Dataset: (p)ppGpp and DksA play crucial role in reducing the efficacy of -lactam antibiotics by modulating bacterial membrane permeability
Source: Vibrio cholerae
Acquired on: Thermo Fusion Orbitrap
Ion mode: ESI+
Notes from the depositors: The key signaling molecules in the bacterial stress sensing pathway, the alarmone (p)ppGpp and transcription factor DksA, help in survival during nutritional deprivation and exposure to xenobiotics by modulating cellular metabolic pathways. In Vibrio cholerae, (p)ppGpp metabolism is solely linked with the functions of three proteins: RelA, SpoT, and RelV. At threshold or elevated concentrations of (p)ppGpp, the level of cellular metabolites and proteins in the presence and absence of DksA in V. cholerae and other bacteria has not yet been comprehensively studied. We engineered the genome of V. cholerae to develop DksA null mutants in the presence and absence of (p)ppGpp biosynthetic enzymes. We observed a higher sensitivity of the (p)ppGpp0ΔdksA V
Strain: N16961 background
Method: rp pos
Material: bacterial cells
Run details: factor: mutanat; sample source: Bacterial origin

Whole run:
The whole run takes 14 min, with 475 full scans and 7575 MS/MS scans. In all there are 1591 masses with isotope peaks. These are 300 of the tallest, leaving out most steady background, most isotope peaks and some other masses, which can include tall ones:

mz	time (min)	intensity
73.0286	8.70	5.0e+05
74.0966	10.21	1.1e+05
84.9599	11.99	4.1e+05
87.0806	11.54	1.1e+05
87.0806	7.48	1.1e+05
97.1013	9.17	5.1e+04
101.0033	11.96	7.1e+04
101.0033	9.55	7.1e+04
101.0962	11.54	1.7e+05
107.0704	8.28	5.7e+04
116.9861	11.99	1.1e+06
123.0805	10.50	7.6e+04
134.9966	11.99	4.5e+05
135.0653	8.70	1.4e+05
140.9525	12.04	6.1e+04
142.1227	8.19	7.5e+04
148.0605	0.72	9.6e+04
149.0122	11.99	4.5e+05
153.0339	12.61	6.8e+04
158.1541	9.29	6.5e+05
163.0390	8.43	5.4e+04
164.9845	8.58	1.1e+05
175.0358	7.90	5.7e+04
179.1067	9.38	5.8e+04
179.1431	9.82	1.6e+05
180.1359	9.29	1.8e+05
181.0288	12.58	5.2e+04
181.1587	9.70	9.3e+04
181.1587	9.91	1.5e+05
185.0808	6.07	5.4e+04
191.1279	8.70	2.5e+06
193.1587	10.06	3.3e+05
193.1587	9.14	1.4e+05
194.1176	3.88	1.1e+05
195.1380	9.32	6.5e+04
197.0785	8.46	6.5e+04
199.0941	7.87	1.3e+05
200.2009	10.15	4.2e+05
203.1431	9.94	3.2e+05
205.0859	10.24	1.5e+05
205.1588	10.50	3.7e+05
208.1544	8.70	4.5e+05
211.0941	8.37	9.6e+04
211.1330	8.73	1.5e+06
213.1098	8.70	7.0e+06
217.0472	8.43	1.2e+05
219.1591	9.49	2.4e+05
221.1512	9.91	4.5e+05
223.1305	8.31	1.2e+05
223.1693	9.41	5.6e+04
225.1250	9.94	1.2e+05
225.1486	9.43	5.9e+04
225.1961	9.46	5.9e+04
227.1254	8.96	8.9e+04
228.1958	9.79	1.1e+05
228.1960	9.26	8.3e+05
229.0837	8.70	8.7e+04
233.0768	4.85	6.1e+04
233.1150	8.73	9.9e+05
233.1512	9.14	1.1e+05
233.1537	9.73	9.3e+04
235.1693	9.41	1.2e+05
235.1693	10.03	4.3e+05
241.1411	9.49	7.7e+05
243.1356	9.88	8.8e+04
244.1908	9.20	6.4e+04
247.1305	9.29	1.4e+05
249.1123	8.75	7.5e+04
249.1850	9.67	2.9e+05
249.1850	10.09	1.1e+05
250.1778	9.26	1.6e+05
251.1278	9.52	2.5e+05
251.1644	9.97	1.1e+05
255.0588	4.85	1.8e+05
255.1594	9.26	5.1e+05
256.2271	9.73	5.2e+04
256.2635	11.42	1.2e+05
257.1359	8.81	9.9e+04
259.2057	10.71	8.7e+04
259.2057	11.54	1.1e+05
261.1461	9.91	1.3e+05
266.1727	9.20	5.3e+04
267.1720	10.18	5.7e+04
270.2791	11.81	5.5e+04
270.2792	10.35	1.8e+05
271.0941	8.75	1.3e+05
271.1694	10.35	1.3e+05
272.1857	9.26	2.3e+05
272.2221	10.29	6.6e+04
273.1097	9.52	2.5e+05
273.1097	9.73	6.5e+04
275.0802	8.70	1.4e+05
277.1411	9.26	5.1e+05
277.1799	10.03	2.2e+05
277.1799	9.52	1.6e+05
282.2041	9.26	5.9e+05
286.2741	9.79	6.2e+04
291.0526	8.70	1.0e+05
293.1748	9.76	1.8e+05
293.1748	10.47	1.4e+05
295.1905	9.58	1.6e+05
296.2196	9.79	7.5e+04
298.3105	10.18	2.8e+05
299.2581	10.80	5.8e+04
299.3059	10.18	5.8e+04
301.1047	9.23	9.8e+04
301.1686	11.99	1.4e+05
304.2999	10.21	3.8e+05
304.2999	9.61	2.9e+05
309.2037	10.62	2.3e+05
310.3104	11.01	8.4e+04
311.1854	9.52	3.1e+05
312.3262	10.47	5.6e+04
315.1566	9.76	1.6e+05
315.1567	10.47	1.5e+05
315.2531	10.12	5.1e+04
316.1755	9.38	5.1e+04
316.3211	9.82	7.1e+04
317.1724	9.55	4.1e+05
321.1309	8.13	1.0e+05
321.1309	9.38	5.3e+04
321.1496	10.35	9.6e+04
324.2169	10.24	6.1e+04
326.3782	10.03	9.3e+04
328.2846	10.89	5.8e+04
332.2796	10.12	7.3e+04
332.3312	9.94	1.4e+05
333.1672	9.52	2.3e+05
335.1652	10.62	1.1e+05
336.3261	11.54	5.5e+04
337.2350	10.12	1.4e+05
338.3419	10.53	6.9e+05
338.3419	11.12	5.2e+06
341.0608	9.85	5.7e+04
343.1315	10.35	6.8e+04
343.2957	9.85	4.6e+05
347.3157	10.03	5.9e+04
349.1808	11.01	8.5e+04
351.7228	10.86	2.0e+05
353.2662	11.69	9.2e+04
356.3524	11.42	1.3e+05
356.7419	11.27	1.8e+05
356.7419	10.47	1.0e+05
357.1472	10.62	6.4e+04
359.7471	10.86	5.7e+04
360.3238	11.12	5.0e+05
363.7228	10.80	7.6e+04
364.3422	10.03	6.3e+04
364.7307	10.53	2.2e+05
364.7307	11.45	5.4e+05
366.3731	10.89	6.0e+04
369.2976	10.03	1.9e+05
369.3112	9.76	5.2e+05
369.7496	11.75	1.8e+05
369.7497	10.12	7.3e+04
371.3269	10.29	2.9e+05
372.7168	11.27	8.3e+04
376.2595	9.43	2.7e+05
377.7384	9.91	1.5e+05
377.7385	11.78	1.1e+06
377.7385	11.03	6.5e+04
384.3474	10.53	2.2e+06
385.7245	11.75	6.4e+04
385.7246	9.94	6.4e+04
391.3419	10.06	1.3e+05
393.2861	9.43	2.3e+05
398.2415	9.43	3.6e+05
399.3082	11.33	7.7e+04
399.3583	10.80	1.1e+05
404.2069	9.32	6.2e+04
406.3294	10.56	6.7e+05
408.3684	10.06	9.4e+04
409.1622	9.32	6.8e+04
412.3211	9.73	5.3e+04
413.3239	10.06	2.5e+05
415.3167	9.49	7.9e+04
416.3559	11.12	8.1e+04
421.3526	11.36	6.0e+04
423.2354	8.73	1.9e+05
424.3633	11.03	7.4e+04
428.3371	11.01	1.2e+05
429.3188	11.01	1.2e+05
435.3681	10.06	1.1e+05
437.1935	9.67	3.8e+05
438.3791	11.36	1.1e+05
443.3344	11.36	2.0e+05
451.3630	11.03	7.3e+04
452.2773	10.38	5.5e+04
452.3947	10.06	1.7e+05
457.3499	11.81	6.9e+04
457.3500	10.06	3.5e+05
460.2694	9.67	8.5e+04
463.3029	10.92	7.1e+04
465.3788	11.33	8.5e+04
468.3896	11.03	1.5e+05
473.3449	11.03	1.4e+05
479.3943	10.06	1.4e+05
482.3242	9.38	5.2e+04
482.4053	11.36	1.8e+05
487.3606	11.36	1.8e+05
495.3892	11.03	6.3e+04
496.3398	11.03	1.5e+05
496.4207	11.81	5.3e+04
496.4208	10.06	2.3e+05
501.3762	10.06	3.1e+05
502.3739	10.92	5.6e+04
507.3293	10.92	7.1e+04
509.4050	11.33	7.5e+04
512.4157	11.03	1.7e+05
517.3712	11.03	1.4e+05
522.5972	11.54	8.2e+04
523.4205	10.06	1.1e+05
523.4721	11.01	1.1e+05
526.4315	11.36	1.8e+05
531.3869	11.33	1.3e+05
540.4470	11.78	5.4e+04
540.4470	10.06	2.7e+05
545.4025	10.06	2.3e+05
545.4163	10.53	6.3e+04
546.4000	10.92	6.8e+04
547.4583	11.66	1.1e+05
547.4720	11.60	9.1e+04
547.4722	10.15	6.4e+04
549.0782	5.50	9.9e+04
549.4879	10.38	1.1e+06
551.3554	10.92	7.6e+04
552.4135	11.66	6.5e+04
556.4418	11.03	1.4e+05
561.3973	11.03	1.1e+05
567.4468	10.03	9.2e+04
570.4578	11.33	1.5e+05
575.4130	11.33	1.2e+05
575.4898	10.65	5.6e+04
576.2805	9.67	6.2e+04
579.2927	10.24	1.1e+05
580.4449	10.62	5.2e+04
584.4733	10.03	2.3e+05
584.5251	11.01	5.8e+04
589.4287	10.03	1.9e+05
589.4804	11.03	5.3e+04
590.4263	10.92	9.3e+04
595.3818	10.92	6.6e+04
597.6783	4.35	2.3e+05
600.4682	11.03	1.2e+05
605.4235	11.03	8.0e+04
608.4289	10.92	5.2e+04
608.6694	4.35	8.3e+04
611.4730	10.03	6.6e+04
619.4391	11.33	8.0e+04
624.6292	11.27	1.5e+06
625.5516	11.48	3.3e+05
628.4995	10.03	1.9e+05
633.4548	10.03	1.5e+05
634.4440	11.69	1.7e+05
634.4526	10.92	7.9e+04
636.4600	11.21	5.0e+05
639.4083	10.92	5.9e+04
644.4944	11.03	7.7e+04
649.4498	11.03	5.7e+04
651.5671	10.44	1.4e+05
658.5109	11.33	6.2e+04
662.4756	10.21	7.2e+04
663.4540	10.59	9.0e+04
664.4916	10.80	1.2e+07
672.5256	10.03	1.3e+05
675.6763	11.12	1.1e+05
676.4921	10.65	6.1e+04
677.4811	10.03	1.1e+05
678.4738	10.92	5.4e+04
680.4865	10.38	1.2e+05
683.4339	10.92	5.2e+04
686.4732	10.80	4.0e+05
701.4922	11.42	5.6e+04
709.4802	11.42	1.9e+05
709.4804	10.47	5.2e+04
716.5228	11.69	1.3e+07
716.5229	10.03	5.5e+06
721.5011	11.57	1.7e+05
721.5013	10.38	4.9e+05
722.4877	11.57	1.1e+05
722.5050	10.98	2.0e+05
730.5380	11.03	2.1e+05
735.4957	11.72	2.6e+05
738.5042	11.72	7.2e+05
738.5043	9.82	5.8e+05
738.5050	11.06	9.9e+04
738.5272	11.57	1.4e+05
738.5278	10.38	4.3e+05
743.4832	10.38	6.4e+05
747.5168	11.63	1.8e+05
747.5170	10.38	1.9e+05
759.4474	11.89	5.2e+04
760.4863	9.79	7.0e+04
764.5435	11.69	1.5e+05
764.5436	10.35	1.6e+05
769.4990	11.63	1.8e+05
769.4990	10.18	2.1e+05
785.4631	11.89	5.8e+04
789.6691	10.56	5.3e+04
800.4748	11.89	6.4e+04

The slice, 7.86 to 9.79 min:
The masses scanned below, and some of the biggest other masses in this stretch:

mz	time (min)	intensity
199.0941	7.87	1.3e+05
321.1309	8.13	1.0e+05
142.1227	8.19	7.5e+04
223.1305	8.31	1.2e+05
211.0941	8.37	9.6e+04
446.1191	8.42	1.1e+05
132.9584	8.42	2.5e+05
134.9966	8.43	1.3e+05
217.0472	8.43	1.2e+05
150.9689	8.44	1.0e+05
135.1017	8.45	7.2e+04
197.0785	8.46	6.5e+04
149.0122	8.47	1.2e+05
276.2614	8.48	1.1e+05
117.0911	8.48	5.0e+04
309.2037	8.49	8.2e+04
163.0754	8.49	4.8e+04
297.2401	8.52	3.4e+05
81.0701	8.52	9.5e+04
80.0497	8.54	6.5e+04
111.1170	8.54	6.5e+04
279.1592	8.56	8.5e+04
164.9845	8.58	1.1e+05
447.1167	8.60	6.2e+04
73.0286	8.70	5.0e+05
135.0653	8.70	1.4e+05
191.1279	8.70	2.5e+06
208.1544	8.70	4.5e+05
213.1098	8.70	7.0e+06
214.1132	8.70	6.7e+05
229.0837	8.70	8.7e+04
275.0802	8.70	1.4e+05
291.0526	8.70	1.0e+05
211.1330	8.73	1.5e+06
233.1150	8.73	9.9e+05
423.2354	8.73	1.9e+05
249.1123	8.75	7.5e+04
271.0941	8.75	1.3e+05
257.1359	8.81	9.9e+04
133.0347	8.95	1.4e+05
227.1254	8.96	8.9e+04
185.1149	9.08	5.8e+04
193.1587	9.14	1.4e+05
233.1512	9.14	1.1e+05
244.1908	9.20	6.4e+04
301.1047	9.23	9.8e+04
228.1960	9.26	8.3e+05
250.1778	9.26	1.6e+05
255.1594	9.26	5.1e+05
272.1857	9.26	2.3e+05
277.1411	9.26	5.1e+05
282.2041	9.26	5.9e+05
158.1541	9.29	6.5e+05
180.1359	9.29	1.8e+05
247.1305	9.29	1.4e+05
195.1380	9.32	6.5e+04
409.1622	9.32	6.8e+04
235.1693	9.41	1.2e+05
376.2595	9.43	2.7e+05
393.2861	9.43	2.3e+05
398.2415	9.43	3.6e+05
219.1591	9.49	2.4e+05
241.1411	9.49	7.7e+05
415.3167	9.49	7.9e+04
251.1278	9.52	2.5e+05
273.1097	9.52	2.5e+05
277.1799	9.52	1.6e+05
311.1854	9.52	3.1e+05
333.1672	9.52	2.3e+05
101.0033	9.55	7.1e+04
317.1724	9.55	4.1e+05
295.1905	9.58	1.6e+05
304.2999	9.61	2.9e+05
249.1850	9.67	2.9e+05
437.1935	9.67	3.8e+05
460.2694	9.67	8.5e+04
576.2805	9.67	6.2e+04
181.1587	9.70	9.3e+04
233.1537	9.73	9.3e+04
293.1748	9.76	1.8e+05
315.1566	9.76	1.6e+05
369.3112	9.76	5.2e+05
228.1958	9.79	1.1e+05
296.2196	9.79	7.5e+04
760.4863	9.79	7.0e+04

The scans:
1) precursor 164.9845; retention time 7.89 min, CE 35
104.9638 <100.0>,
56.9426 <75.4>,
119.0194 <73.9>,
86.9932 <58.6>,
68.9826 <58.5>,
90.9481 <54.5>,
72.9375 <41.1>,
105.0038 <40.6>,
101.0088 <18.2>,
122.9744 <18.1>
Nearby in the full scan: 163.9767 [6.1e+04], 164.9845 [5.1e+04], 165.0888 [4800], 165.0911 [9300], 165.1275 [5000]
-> Reads as inorganic or metal-containing ion.

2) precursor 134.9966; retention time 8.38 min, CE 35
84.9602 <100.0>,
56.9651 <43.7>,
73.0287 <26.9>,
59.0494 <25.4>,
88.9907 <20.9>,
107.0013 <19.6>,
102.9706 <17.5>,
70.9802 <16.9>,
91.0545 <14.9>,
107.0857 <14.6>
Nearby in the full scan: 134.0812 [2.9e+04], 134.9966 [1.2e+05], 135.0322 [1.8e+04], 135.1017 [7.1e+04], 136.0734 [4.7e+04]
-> Reads as metal adduct ion. The spectrum may be mixed.

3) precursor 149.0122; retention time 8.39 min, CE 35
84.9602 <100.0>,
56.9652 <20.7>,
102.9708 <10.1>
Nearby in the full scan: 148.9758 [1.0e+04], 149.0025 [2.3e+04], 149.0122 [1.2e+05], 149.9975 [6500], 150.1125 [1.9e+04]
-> Likely calcium adduct ion: CaC3H9O4+.

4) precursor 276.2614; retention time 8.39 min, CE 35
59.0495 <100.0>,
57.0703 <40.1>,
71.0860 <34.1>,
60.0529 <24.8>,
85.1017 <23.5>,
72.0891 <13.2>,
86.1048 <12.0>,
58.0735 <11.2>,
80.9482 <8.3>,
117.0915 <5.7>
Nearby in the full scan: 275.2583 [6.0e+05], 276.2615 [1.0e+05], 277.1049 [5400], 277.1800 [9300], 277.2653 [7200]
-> Ion C16H35O3+, likely [M+H]+ of C16H34O3; structure open. What was isolated is the M+1 isotope of that ion.

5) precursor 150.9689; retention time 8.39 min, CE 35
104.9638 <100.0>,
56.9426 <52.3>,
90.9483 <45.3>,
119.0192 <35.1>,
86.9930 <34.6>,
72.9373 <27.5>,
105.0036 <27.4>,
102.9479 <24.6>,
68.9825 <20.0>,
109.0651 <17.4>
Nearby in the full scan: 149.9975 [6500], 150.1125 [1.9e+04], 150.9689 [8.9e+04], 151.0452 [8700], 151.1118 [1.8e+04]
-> Likely iron adduct ion: FeC2H7O4+.

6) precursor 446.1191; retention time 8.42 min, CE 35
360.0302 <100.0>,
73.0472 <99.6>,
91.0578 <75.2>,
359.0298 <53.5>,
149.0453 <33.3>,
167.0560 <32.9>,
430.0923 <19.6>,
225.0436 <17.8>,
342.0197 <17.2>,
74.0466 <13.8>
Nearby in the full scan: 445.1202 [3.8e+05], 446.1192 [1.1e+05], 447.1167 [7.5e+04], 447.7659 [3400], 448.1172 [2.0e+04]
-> Reads as siloxane background ion.

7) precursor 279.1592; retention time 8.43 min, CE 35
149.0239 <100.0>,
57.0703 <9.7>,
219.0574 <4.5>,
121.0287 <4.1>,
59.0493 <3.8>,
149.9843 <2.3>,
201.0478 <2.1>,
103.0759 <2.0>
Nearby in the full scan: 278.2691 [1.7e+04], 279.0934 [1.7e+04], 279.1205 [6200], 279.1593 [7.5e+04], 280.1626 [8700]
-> [M+H]+ of C16H22O4; probably Dibutyl phthalate, CCCCOC(=O)c1ccccc1C(=O)OCCCC or a near isomer. Likely class: Benzene and substituted derivatives.
Peak formulas, by exact mass:
- 149.0239: C8H5O3+
- 121.0287: C7H5O2+
- 57.0703: C4H9+

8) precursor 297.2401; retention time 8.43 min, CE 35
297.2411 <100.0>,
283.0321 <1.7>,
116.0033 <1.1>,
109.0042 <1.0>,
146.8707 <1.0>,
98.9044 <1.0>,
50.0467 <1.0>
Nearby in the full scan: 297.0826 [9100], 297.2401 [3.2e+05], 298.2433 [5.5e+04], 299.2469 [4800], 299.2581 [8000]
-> Reads as siloxane background ion. This scan alone may not settle the call.

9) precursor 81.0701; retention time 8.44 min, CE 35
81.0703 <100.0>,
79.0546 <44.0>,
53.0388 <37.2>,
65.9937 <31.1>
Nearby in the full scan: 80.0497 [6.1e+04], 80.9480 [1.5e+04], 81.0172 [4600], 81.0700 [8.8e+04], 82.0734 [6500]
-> Best ion formula, uncertain: C6H9+. May be an in-source fragment.

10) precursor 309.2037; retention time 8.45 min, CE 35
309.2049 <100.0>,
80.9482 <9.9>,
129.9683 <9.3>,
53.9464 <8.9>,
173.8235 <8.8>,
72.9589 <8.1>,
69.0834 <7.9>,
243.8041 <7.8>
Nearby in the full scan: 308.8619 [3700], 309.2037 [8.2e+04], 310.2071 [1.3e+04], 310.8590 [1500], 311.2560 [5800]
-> The ion is C16H30NaO4+. This ion alone may not settle the call.

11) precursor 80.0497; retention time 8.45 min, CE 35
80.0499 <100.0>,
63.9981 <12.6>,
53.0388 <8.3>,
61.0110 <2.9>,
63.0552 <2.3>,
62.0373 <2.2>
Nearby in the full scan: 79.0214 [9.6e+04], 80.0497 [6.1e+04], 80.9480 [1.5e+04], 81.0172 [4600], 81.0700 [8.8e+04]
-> Best ion formula, uncertain: C5H6N+.

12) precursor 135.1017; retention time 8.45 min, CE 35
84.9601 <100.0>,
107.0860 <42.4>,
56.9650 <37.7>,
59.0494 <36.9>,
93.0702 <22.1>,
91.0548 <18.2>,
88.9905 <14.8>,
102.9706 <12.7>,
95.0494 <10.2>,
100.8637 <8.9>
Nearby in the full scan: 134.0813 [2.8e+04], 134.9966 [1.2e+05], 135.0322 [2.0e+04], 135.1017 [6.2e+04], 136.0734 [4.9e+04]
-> Best ion formula, uncertain: C6H15O3+. Some main peaks are unassigned, so the spectrum may be mixed. The spectrum may be mixed.

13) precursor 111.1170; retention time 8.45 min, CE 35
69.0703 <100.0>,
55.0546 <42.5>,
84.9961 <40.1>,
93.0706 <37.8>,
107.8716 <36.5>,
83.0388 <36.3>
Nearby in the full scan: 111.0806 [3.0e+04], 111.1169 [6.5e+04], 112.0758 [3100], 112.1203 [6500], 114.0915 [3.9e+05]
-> The ion is C8H15+. This scan alone may not settle the call.

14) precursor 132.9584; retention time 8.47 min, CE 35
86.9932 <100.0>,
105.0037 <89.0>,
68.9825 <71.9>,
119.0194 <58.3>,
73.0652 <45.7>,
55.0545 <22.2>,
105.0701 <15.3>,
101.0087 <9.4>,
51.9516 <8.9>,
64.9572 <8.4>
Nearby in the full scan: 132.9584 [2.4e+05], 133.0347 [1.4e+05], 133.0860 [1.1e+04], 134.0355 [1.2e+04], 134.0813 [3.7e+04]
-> No formula scored well. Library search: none.

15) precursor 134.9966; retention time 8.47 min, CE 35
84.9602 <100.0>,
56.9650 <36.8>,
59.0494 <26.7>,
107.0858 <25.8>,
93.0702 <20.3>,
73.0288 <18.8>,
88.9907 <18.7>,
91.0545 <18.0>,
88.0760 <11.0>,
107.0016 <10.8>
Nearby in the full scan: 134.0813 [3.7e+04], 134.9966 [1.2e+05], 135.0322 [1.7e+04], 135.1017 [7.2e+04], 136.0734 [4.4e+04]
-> Reads as metal adduct ion. The spectrum may be mixed.

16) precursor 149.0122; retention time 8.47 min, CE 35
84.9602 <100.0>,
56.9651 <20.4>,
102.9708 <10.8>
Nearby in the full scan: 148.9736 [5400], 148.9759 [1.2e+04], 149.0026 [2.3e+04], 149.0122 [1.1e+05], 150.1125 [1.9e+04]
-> Likely calcium adduct ion: CaC3H9O4+.

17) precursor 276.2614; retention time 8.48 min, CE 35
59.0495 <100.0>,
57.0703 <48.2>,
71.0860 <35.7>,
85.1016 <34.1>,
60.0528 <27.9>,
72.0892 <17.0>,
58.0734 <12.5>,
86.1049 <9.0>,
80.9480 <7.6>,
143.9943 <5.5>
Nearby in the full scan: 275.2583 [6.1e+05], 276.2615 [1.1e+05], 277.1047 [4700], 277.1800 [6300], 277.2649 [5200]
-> Ion C16H35O3+, likely [M+H]+ of C16H34O3; structure open. What was isolated is the M+1 isotope of that ion.

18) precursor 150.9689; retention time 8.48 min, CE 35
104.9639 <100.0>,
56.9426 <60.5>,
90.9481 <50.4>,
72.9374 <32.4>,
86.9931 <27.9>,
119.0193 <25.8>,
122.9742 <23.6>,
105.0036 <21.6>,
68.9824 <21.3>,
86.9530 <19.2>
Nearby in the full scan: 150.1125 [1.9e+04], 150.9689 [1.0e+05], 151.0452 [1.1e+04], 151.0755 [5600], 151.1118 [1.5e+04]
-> Reads as inorganic or metal-containing ion.

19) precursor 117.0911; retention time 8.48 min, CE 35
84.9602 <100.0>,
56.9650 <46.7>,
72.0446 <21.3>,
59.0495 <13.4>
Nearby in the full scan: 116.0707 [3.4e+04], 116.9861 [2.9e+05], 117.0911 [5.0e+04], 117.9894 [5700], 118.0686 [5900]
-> Ion C6H13O2+, likely [M+H]+ of C6H12O2; structure open. Some main peaks are unassigned, so the spectrum may be mixed. The spectrum may be mixed.

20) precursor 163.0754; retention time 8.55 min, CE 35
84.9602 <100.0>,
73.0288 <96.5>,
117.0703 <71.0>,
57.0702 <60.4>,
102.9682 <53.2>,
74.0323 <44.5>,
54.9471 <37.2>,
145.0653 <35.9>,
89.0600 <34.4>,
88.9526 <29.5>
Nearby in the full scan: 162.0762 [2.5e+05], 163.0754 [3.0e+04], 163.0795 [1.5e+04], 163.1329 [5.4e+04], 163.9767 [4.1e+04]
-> Precursor loses H2O to 145.0653, CH2O2 to 117.0703. By mass alone: 117.0703 C9H9+, 57.0702 C4H9+. No formula scored well. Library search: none. The spectrum may be mixed.

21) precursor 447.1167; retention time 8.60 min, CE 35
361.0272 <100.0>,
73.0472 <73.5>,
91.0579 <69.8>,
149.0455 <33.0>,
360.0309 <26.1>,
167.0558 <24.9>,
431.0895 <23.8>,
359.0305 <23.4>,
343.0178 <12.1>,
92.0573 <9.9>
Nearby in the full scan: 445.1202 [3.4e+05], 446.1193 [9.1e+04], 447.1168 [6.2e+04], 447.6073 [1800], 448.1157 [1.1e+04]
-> No formula scored well. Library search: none.

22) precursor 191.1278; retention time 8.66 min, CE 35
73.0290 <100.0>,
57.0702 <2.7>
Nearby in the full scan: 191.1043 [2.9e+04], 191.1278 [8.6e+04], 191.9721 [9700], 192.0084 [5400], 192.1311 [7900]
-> Ion C9H19O4+, likely [M+H]+ of C9H18O4; structure open. Likely class: Carboxylic acids and derivatives.
Peak formulas, by exact mass:
- 73.0290: C3H5O2+
Possible structures for C9H18O4 [M+H]+ (probability):
- 2-(2-butoxyethoxy)ethyl formate, CCCCOCCOCCOC=O, p=26%
- none of these, p=74%

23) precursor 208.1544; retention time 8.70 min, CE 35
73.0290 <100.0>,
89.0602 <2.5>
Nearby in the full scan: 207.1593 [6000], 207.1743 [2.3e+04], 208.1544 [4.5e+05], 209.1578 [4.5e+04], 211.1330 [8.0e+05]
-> Comes out with scan 22, and the two masses fit one molecule, C9H18O4, as [M+H]+ there and [M+NH4]+ here. The ion is then C9H22NO4+.
Peak formulas, by exact mass:
- 73.0290: C3H5O2+

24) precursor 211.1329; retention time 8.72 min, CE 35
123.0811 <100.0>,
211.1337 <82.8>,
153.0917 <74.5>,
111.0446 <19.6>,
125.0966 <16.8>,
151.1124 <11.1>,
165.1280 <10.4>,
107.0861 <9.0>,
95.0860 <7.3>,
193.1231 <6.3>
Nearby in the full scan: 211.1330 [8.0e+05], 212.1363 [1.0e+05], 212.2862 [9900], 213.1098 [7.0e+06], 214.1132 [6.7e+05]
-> The ion is C12H19O3+.
Peak formulas, by exact mass:
- 211.1337: C12H19O3+ (precursor)
- 193.1231: C12H17O2+ loss of H2O
- 165.1280: C11H17O+ loss of CH2O2
- 153.0917: C9H13O2+ loss of C3H6O
- 151.1124: C10H15O+ loss of C2H4O2
- 125.0966: C8H13O+ loss of C4H6O2
- 123.0811: C8H11O+ loss of C4H8O2
- 111.0446: C6H7O2+
- 107.0861: C8H11+
- 95.0860: C7H11+

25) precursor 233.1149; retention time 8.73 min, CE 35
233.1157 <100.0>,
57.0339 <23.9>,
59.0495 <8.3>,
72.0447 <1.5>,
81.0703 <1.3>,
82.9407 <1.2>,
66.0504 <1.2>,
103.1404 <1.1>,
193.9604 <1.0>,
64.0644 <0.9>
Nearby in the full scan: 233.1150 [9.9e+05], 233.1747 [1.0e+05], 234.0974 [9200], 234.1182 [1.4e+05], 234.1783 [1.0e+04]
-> Ion C12H18NaO3+, likely [M+Na]+ of C12H18O3; structure open. This ion alone may not settle the call.
Peak formulas, by exact mass:
- 233.1157: C12H18NaO3+ (precursor)
- 81.0703: C6H9+
- 59.0495: C3H7O+
- 57.0339: C3H5O+

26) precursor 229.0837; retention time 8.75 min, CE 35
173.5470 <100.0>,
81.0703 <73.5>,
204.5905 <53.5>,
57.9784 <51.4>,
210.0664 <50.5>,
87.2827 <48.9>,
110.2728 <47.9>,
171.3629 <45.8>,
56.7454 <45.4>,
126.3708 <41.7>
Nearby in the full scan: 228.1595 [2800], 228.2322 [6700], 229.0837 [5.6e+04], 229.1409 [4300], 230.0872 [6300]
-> Comes out with scan 22, and the two masses fit one molecule, C9H18O4, as [M+H]+ there and [M+K]+ here. That would make the ion C9H18KO4+.

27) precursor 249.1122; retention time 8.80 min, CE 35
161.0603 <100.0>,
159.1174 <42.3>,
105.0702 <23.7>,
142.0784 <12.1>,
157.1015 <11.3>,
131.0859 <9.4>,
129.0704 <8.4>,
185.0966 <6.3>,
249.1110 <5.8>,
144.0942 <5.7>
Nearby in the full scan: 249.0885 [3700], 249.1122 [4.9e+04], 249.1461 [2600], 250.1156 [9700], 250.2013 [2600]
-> Ion C14H17O4+, likely [M+H]+ of C14H16O4; structure open.
Peak formulas, by exact mass:
- 249.1110: C14H17O4+ (precursor)
- 185.0966: C13H13O+ loss of CH2O2 + H2O
- 161.0603: C10H9O2+ loss of C4H8O2
- 159.1174: C12H15+ loss of C2H2O4
- 157.1015: C12H13+ loss of C2H4O4
- 142.0784: C11H10+•
- 131.0859: C10H11+
- 129.0704: C10H9+
- 105.0702: C8H9+

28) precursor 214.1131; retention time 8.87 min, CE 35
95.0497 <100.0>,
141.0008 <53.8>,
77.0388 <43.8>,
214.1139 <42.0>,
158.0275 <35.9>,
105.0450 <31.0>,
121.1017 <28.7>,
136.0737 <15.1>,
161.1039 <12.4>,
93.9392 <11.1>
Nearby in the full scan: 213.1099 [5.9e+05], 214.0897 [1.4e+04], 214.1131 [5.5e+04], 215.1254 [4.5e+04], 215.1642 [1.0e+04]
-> By mass alone: 121.1017 C9H13+. No formula scored well. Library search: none.

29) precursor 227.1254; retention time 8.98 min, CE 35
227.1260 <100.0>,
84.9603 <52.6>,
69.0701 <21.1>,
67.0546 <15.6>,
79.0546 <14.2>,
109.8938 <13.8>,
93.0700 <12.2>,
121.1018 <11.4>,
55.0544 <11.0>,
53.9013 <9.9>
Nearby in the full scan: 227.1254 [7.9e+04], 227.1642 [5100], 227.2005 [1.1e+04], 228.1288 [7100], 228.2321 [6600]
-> By mass alone: 69.0701 C5H9+, 55.0544 C4H7+. No formula scored well. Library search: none.

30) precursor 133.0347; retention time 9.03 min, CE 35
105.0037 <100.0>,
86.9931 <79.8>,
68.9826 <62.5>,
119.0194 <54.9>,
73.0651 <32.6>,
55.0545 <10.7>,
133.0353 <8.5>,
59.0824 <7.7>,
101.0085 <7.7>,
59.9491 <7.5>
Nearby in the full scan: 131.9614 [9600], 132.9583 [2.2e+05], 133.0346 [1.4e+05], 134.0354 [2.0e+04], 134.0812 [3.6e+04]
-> Likely magnesium adduct ion: MgC3H9O4+. The spectrum may be mixed.

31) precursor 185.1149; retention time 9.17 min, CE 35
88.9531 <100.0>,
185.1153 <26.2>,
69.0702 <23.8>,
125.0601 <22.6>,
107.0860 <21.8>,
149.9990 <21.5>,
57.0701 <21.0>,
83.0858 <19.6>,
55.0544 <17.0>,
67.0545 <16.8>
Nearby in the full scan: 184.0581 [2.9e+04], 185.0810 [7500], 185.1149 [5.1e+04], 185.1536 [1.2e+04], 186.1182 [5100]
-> Best ion formula, uncertain: C8H18NaO3+. Some main peaks are unassigned, so the spectrum may be mixed.

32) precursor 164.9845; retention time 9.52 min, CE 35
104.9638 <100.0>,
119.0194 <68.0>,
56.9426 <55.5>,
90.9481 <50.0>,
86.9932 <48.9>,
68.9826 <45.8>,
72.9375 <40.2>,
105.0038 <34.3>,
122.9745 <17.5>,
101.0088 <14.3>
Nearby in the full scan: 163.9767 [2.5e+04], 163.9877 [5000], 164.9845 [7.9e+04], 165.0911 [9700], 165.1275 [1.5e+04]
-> Reads as inorganic or metal-containing ion.

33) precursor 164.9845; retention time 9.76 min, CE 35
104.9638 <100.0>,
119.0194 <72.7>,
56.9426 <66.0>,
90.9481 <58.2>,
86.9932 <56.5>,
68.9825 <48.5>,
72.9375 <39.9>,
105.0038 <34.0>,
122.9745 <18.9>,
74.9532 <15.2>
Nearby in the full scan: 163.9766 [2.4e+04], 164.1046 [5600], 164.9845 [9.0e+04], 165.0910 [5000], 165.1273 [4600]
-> Reads as inorganic or metal-containing ion.

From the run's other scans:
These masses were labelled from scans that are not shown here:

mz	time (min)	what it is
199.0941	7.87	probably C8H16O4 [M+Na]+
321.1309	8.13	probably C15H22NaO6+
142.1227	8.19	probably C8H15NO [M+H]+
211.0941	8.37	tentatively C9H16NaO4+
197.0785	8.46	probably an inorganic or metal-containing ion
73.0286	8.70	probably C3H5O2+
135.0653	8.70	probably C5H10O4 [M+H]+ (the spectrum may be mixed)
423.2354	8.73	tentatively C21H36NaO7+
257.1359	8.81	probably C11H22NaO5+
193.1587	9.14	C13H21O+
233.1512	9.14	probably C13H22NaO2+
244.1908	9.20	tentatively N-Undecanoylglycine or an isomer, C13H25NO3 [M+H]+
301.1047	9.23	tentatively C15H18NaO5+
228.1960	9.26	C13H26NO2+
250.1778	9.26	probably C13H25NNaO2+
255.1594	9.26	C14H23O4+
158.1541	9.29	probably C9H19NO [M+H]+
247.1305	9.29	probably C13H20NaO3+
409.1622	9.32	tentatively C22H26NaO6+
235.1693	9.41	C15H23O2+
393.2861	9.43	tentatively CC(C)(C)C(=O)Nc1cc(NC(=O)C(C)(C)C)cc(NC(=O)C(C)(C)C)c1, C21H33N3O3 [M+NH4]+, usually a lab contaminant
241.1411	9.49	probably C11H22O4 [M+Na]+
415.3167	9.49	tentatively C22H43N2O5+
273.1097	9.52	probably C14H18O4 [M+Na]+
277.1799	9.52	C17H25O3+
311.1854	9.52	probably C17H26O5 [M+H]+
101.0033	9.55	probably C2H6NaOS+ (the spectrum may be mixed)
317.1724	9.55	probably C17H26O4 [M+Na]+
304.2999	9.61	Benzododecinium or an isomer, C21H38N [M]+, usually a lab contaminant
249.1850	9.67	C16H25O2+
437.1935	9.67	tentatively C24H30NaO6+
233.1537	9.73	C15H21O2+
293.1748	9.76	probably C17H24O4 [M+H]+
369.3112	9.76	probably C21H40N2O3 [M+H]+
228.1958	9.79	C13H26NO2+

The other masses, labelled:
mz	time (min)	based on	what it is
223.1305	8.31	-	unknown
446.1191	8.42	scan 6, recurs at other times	probably a siloxane background ion (perhaps background, or a peak's tail)
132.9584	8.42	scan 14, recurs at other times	unknown (perhaps background, or a peak's tail)
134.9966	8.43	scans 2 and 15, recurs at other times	probably a metal adduct ion (perhaps background, or a peak's tail)
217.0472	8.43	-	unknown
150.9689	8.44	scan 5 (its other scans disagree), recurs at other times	probably an iron adduct ion (perhaps background, or a peak's tail)
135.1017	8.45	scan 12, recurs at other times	tentatively C6H15O3+ (the spectrum may be mixed) (perhaps background, or a peak's tail)
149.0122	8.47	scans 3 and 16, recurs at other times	probably a calcium adduct ion (perhaps background, or a peak's tail)
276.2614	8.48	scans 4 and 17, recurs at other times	perhaps an isotope peak of C16H35O3+ (perhaps background, or a peak's tail)
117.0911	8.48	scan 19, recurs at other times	probably C6H12O2 [M+H]+ (the spectrum may be mixed) (perhaps background, or a peak's tail)
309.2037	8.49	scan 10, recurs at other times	probably C16H30NaO4+ (perhaps background, or a peak's tail)
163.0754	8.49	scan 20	unknown
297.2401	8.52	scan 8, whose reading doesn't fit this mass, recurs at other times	unknown (perhaps background, or a peak's tail)
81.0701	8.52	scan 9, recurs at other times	tentatively C6H9+ (perhaps background, or a peak's tail)
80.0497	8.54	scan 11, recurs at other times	tentatively C5H6N+ (perhaps background, or a peak's tail)
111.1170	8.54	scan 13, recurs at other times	probably C8H15+ (perhaps background, or a peak's tail)
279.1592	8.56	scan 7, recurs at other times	likely Dibutyl phthalate or an isomer, C16H22O4 [M+H]+, usually a lab contaminant (perhaps background, or a peak's tail)
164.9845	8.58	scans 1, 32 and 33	probably an inorganic or metal-containing ion
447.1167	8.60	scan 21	unknown
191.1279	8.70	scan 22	probably C9H18O4 [M+H]+
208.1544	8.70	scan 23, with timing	probably [M+NH4]+ of the molecule that gives 191.1279 (C9H18O4)
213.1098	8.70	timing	probably [M+Na]+ of the molecule that gives 191.1279 (C9H18O4)
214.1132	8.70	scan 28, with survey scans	probably an isotope peak of 213.1098
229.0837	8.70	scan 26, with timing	probably [M+K]+ of the molecule that gives 191.1279 (C9H18O4)
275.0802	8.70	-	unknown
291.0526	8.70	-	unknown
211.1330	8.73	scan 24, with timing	probably [M+H]+ of the molecule that gives 233.1150 (C12H18O3)
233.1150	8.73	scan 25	probably C12H18O3 [M+Na]+
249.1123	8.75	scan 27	probably C14H16O4 [M+H]+
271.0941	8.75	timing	probably [M+Na]+ of the molecule that gives 249.1123 (C14H16O4)
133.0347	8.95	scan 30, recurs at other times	probably a magnesium adduct ion (perhaps background, or a peak's tail)
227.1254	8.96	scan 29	unknown
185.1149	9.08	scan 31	tentatively C8H18NaO3+ (the spectrum may be mixed)
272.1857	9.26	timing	probably [M+NH4]+ of the molecule that gives 255.1594 (C14H22O4)
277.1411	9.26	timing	probably [M+Na]+ of the molecule that gives 255.1594 (C14H22O4)
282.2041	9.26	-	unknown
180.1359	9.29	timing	probably [M+Na]+ of the molecule that gives 158.1541 (C9H19NO)
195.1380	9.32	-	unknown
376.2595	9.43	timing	probably [M+H]+ of the molecule that gives 393.2861 (C21H33N3O3), usually a lab contaminant
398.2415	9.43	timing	probably [M+Na]+ of the molecule that gives 393.2861 (C21H33N3O3), usually a lab contaminant
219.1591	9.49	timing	probably [M+H]+ of the molecule that gives 241.1411 (C11H22O4)
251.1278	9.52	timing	probably [M+H]+ of the molecule that gives 273.1097 (C14H18O4)
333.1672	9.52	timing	probably [M+Na]+ of the molecule that gives 311.1854 (C17H26O5)
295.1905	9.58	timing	probably [M+H]+ of the molecule that gives 317.1724 (C17H26O4)
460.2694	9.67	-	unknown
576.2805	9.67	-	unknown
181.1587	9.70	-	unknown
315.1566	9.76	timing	probably [M+Na]+ of the molecule that gives 293.1748 (C17H24O4)
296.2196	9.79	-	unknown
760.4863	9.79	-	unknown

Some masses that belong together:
- At 8.70 min, 4 masses probably come from one molecule, C9H18O4: 191.1279 [M+H]+, 213.1098 [M+Na]+, 208.1544 [M+NH4]+ and 229.0837 [M+K]+.
- At 8.73 min, 2 masses probably come from one molecule, C12H18O3: 233.1150 [M+Na]+ and 211.1330 [M+H]+.
- At 8.75 min, 2 masses probably come from one molecule, C14H16O4: 249.1123 [M+H]+ and 271.0941 [M+Na]+.
- At 9.26 min, 3 masses probably come from one molecule, C14H22O4: 255.1594 [M+H]+, 277.1411 [M+Na]+ and 272.1857 [M+NH4]+.
- At 9.29 min, 2 masses probably come from one molecule, C9H19NO: 158.1541 [M+H]+ and 180.1359 [M+Na]+.
- At 9.43 min, 3 masses probably come from one molecule, tentatively CC(C)(C)C(=O)Nc1cc(NC(=O)C(C)(C)C)cc(NC(=O)C(C)(C)C)c1 (C21H33N3O3), usually a lab contaminant: 393.2861 [M+NH4]+, 376.2595 [M+H]+ and 398.2415 [M+Na]+.
- At 9.49 min, 2 masses probably come from one molecule, C11H22O4: 241.1411 [M+Na]+ and 219.1591 [M+H]+.
- At 9.52 min, 2 masses probably come from one molecule, C17H26O5: 311.1854 [M+H]+ and 333.1672 [M+Na]+.
- At 9.52 min, 2 masses probably come from one molecule, C14H18O4: 273.1097 [M+Na]+ and 251.1278 [M+H]+.
- At 9.55 min, 2 masses probably come from one molecule, C17H26O4: 317.1724 [M+Na]+ and 295.1905 [M+H]+.
- At 9.76 min, 2 masses probably come from one molecule, C17H24O4: 293.1748 [M+H]+ and 315.1566 [M+Na]+.